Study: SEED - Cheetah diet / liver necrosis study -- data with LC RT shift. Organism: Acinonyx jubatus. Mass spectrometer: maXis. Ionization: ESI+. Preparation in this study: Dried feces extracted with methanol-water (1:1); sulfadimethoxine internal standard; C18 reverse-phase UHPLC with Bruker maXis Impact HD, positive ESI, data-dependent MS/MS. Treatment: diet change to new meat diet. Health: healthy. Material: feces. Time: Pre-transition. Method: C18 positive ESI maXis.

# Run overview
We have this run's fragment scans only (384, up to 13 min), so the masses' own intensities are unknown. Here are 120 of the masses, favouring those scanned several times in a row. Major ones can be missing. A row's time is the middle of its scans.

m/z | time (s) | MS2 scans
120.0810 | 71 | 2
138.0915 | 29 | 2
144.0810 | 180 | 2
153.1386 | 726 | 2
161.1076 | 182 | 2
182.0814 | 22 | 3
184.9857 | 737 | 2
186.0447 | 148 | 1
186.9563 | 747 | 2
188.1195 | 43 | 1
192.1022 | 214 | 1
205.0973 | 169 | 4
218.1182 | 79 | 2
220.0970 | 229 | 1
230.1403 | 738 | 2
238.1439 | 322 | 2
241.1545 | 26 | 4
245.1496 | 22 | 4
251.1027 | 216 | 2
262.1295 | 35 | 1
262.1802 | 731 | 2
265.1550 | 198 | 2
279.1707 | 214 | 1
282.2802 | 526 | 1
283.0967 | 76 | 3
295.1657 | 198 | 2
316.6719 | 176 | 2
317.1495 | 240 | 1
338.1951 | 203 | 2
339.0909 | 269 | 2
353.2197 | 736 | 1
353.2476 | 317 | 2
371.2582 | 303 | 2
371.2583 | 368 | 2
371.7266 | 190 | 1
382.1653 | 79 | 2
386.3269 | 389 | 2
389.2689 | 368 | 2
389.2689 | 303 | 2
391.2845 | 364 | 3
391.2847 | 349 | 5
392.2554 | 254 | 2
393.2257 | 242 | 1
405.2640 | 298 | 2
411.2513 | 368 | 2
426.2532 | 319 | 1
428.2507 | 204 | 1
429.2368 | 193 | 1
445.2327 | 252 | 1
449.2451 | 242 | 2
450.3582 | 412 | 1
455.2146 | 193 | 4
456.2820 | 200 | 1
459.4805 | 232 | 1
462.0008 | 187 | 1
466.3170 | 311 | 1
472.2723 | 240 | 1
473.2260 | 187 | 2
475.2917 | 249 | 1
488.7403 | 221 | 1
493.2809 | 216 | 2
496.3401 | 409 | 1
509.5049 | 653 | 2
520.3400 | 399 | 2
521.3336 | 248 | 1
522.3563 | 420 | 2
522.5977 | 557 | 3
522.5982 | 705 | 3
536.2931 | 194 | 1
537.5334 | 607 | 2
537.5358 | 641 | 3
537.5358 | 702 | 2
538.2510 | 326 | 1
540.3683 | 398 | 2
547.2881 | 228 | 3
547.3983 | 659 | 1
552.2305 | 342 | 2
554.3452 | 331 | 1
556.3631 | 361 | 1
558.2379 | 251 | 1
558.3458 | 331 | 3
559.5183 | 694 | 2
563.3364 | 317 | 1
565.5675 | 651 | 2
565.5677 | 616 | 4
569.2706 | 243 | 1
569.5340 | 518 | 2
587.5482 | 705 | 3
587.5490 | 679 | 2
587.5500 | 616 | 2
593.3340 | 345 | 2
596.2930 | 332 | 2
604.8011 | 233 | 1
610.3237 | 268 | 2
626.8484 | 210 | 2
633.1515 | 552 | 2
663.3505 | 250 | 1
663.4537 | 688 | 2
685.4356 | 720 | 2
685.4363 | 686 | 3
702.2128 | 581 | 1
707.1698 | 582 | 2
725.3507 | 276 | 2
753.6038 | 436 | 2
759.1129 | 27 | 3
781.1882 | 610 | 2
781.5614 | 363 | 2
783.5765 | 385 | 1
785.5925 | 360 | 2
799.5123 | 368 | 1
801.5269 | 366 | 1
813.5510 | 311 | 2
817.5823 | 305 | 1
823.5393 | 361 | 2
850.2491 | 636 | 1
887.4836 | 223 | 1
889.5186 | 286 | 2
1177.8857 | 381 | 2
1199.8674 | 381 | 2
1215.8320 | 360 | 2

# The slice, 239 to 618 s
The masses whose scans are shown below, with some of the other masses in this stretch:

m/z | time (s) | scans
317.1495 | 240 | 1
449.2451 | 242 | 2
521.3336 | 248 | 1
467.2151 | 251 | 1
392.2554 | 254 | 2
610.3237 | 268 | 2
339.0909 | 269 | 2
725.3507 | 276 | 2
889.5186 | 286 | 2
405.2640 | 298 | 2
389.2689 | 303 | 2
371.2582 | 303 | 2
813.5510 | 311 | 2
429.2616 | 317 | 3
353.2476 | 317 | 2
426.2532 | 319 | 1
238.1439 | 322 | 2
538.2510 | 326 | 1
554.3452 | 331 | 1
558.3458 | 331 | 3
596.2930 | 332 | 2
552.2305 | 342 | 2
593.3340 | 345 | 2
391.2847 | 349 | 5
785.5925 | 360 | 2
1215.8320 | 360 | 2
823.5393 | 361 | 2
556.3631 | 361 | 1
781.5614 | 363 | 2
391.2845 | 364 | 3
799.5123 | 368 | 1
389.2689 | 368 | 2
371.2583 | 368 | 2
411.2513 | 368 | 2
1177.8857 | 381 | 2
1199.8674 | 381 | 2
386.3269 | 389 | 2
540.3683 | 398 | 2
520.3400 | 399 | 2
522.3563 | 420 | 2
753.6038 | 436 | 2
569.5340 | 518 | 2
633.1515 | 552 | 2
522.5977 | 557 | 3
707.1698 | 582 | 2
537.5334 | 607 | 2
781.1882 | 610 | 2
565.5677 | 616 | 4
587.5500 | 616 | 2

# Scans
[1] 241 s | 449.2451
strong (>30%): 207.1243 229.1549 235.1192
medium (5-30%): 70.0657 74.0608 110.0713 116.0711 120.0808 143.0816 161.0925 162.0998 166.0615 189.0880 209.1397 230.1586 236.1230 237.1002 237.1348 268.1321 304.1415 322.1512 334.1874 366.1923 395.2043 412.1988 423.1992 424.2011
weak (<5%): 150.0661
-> Likely magnesium adduct ion: MgC17H37N4O8+.

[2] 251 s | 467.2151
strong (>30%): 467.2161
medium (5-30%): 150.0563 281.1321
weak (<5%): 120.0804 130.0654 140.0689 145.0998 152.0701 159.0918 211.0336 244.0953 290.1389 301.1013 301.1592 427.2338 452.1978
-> The ion is C24H32N2NaO6+. Class: Phenols. Another ion of the same compound would help confirm this.
Fragment ions: m/z 120.0804 C8H10N+; m/z 130.0654 C9H8N+; m/z 140.0689 C5H11NNaO2+; m/z 152.0701 C8H10NO2+; m/z 159.0918 C10H11N2+; m/z 211.0336 C6H8N2NaO5+; m/z 244.0953 C12H15NNaO3+; m/z 281.1321 C22H17+; m/z 290.1389 C16H20NO4+; m/z 301.1592 C22H21O+; m/z 467.2161 precursor

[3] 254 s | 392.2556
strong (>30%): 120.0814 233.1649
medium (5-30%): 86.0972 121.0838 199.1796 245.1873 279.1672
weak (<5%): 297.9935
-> Tentatively Phe-Leu-Ile, CCC(C)C(NC(=O)C(CC(C)C)NC(=O)C(N)Cc1ccccc1)C(=O)O or a related isomer (C21H33N3O4, [M+H]+).
Fragment ions: m/z 86.0972 C5H12N+; m/z 120.0814 C8H10N+; m/z 233.1649 C14H21N2O+

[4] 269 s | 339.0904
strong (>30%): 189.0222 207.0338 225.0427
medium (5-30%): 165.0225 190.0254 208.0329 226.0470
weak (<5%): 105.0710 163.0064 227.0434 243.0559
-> Likely siloxane background ion.

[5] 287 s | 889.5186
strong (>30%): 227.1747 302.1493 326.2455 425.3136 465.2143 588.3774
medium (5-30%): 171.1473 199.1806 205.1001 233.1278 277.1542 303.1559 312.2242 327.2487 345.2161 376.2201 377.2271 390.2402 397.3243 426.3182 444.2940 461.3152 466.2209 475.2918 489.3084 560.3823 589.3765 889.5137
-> Tentatively CC(C)CC(N)C(=O)NC(CC(C)C)C(=O)NC(C(=O)NC(C(=O)NC(Cc1ccc(O)cc1)C(=O)N1CCCC1C(=O)NC(Cc1c[nH]c2ccccc12)C(=O)O)C(C)C)C(C)C or a related isomer (C47H68N8O9, [M+H]+). Class: Polypeptides.
Fragment ions: m/z 199.1806 C11H23N2O+; m/z 277.1542 C15H21N2O3+; m/z 312.2242 C11H30N5O5+; m/z 376.2201 C15H30N5O6+; m/z 397.3243 C15H41N8O4+; m/z 444.2940 C19H38N7O5+; m/z 466.2209 C23H28N7O4+; m/z 560.3823 C30H50N5O5+; m/z 588.3774 C31H50N5O6+; m/z 889.5137 precursor

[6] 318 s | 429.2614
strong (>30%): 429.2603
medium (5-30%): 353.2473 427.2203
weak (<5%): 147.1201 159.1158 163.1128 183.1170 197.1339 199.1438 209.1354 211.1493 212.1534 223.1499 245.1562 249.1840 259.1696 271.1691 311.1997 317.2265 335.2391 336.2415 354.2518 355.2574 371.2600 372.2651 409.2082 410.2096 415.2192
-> The ion is C24H38NaO5+. A better scan would help confirm this.

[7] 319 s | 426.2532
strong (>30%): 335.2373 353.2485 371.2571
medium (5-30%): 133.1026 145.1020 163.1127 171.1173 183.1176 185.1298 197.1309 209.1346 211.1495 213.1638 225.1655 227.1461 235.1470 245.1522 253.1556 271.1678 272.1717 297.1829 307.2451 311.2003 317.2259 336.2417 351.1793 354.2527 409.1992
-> Fragments with one fitting formula: 171.1173 C13H15+, 145.1020 C11H13+.

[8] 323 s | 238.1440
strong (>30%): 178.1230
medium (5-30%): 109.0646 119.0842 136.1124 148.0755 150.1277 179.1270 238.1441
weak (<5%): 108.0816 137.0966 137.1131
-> Likely formula C13H19NO3 ([M+H]+, ion C13H20NO3+).
Fragment ions: m/z 108.0816 C7H10N+; m/z 109.0646 C7H9O+; m/z 136.1124 C9H14N+; m/z 137.0966 C9H13O+; m/z 148.0755 C9H10NO+; m/z 150.1277 C10H16N+; m/z 178.1230 C11H16NO+; m/z 238.1441 precursor

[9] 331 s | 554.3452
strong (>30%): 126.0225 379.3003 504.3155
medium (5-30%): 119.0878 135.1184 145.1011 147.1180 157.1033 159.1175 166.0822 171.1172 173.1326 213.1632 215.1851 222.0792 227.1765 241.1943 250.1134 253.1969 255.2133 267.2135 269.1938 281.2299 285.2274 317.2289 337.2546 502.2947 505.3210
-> Fragments with one fitting formula: 173.1326 C13H17+, 171.1172 C13H15+, 159.1175 C12H15+, 145.1011 C11H13+.

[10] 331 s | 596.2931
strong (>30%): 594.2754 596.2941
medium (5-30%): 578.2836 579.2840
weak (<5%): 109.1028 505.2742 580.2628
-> Neutral losses: H2O to 578.2836. Formula candidates: C26H46NO14+ 0.56; C37H43NO4P+ 0.13. If right, neutral C26H45NO14, [M+H]+. If C26H46NO14+: fragments: 580.2628 C25H42NO14+, 578.2836 C26H44NO13+.

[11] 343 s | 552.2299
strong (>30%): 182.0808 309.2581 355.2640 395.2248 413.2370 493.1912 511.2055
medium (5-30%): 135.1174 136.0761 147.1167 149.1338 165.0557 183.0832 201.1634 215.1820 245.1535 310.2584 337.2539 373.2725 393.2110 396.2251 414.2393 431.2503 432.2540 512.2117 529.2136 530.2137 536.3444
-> Fragments with one fitting formula: 147.1167 C11H15+, 136.0761 C8H10NO+, 135.1174 C10H15+. Commonly read as 136.0761 (tyrosine immonium), though other structures fit.

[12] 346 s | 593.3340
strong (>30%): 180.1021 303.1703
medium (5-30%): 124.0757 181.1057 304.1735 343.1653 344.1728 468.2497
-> [M+H]+ of C33H44N4O6; best candidate, uncertain: Urobilinogen, CCC1=C(C)C(Cc2[nH]c(Cc3[nH]c(CC4NC(=O)C(C)=C4CC)c(C)c3CCC(=O)O)c(CCC(=O)O)c2C)NC1=O.
Structure candidates for C33H44N4O6 [M+H]+, most likely first: 0.69 Urobilinogen, CCC1=C(C)C(Cc2[nH]c(Cc3[nH]c(CC4NC(=O)C(C)=C4CC)c(C)c3CCC(=O)O)c(CCC(=O)O)c2C)NC1=O; 0.06 CCC1=C(C)C(Cc2[nH]c(Cc3[nH]c(CC4NC(=O)C(CC)=C4C)c(C)c3CCC(=O)O)c(CCC(=O)O)c2C)NC1=O; 0.25 other
Fragment ions: m/z 124.0757 C7H10NO+; m/z 180.1021 C10H14NO2+; m/z 303.1703 C17H23N2O3+; m/z 343.1653 C19H23N2O4+; m/z 468.2497 C26H34N3O5+

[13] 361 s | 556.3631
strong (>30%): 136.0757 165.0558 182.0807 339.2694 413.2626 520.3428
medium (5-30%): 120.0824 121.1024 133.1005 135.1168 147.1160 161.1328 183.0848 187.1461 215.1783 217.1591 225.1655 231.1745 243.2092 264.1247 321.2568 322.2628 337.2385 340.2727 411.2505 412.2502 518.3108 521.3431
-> [M+H]+ of C33H49NO6, probably Phe-CA, CC(CCC(=O)NC(Cc1ccccc1)C(=O)O)C1CCC2C3C(O)CC4CC(O)CCC4(C)C3CC(O)C12C. Class: Steroids and steroid derivatives. A better scan would help confirm this.
Structure candidates for C33H49NO6 [M+H]+, most likely first: 0.72 Phe-CA, CC(CCC(=O)NC(Cc1ccccc1)C(=O)O)C1CCC2C3C(O)CC4CC(O)CCC4(C)C3CC(O)C12C; 0.28 other
Fragment ions: m/z 133.1005 C10H13+; m/z 135.1168 C10H15+; m/z 136.0757 C8H10NO+; m/z 147.1160 C11H15+; m/z 161.1328 C12H17+; m/z 165.0558 C9H9O3+; m/z 182.0807 C9H12NO3+; m/z 217.1591 C15H21O+; m/z 231.1745 C16H23O+; m/z 321.2568 C24H33+; m/z 337.2385 C20H33O4+; m/z 339.2694 C24H35O+; m/z 412.2502 C25H34NO4+; m/z 520.3428 C33H46NO4+

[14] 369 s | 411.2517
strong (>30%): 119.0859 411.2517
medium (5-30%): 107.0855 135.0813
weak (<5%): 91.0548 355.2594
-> Likely formula C24H36O4 ([M+Na]+, ion C24H36NaO4+). A better scan would help confirm this.
Structure candidates for C24H36O4 [M+Na]+, most likely first: 0.43 3,12-Diketocholanic acid, CC(CCC(=O)O)C1CCC2C3CCC4CC(=O)CCC4(C)C3CC(=O)C12C; 0.05 CC(C=CC(=O)O)C1CCC2C3C(=O)CC4CC(O)CCC4(C)C3CCC12C; 0.52 other
Fragment ions: m/z 91.0548 C7H7+; m/z 107.0855 C8H11+; m/z 119.0859 C9H11+; m/z 135.0813 C9H11O+; m/z 411.2517 precursor

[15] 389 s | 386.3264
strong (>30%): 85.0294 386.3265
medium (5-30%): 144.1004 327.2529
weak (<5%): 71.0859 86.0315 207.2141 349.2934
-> Best ion formula, uncertain: C22H44NO4+. A better scan would help confirm this.
Fragment ions: m/z 71.0859 C5H11+; m/z 85.0294 C4H5O2+; m/z 327.2529 C19H35O4+; m/z 386.3265 precursor

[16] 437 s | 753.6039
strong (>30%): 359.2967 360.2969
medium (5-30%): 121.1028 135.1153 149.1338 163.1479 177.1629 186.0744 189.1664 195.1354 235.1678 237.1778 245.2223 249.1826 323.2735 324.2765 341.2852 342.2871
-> Best ion formula, uncertain: C48H81O6+. Another ion of the same compound would help confirm this.

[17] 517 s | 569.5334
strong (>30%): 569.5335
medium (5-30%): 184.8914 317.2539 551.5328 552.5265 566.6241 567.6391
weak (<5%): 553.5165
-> Likely inorganic or metal-containing ion.

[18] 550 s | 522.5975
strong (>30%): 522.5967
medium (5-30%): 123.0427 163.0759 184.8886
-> The ion is C36H76N+.

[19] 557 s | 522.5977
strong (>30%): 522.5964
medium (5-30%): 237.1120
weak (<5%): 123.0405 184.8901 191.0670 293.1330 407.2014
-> Best ion formula, uncertain: C36H76N+.

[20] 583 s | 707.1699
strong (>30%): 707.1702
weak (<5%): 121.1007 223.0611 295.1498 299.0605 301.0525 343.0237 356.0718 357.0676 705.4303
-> Likely siloxane background ion. A better scan would help confirm this.

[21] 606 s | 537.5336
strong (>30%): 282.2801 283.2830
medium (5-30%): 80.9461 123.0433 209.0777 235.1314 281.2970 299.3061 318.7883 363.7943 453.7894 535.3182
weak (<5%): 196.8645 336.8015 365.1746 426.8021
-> Tentatively N-[2-(hexadecanoylamino)ethyl]hexadecanamide, CCCCCCCCCCCCCCCC(=O)NCCNC(=O)CCCCCCCCCCCCCCC or a related isomer (C34H68N2O2, [M+H]+). Class: Fatty Acyls.
Fragment ions: m/z 123.0433 C7H7O2+; m/z 282.2801 C18H36NO+; m/z 299.3061 C18H39N2O+

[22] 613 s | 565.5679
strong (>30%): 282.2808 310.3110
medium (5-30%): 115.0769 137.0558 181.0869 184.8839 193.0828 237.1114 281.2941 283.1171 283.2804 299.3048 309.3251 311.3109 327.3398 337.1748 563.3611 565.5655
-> Best ion formula, uncertain: C36H73N2O2+. This spectrum alone may not be enough to confirm it.

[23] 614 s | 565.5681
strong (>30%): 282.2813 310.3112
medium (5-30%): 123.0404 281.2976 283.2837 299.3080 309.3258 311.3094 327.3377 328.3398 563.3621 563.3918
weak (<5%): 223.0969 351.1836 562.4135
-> Best ion formula, uncertain: C36H73N2O2+. This spectrum alone may not be enough to confirm it.
Structure candidates for C36H72N2O2 [M+H]+, most likely first: 0.11 N-[2-(hexadecanoylamino)ethyl]octadecanamide, CCCCCCCCCCCCCCCCCC(=O)NCCNC(=O)CCCCCCCCCCCCCCC; 0.05 CCCCCCCCCCCCCCCC(=O)NCCN(CC)C(=O)CCCCCCCCCCCCCCC (in silico); 0.84 other
Fragment ions: m/z 309.3258 C20H41N2+; m/z 310.3112 C20H40NO+; m/z 327.3377 C20H43N2O+

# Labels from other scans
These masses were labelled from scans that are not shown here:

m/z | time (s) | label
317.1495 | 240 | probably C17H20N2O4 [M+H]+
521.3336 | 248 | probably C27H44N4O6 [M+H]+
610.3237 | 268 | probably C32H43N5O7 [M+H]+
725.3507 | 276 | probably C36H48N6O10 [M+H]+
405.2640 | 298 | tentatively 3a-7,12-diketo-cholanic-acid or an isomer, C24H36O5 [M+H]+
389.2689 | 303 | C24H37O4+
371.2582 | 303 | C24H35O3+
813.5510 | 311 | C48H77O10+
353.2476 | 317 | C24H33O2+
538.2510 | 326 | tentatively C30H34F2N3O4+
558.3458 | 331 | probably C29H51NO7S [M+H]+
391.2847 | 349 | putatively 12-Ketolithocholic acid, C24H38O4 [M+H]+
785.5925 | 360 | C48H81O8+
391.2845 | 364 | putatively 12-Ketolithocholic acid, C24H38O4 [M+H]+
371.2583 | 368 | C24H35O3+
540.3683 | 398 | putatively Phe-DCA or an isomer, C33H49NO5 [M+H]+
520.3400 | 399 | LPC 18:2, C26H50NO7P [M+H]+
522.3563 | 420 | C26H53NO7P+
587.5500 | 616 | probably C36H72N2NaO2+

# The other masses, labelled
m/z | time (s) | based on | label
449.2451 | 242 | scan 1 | probably a magnesium adduct ion
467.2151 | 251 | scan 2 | probably C24H32N2NaO6+
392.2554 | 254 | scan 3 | tentatively Phe-Leu-Ile or an isomer, C21H33N3O4 [M+H]+
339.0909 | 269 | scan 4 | probably a siloxane background ion
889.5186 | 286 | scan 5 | tentatively CC(C)CC(N)C(=O)NC(CC(C)C)C(=O)NC(C(=O)NC(C(=O)NC(Cc1ccc(O)cc1)C(=O)N1CCCC1C(=O)NC(Cc1c[nH]c2ccccc12)C(=O)O)C(C)C)C(C)C or an isomer, C47H68N8O9 [M+H]+
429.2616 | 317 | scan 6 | probably C24H38NaO5+
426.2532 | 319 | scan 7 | not assigned
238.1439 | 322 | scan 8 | probably C13H19NO3 [M+H]+
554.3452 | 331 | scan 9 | not assigned
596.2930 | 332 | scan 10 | not assigned
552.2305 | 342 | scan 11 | not assigned
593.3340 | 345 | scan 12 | tentatively Urobilinogen, C33H44N4O6 [M+H]+
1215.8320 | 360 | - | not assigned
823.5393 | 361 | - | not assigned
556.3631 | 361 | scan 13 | likely Phe-CA, C33H49NO6 [M+H]+
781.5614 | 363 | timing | probably [2M+H]+ of the molecule that gives 391.2845 (putatively 12-Ketolithocholic acid)
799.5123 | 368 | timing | probably [2M+Na]+ of the molecule that gives 411.2513 (C24H36O4)
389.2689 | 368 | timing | probably [M+H]+ of the molecule that gives 411.2513 (C24H36O4)
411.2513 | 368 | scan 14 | probably C24H36O4 [M+Na]+
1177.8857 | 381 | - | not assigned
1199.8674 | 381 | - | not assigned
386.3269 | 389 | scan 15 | tentatively C22H44NO4+
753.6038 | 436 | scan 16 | tentatively C48H81O6+
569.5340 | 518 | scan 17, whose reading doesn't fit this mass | not assigned
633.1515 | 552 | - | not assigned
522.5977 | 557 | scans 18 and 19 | probably C36H76N+
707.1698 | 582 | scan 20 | probably a siloxane background ion
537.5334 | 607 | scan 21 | tentatively N-[2-(hexadecanoylamino)ethyl]hexadecanamide or an isomer, C34H68N2O2 [M+H]+, usually a lab contaminant
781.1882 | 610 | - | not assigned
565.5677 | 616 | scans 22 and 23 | tentatively C36H73N2O2+

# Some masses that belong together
- At 364 s, 2 masses probably come from one molecule, putatively 12-Ketolithocholic acid (C24H38O4): 391.2845 [M+H]+ and 781.5614 [2M+H]+.
- At 368 s, 3 masses probably come from one molecule, C24H36O4: 411.2513 [M+Na]+, 389.2689 [M+H]+ and 799.5123 [2M+Na]+.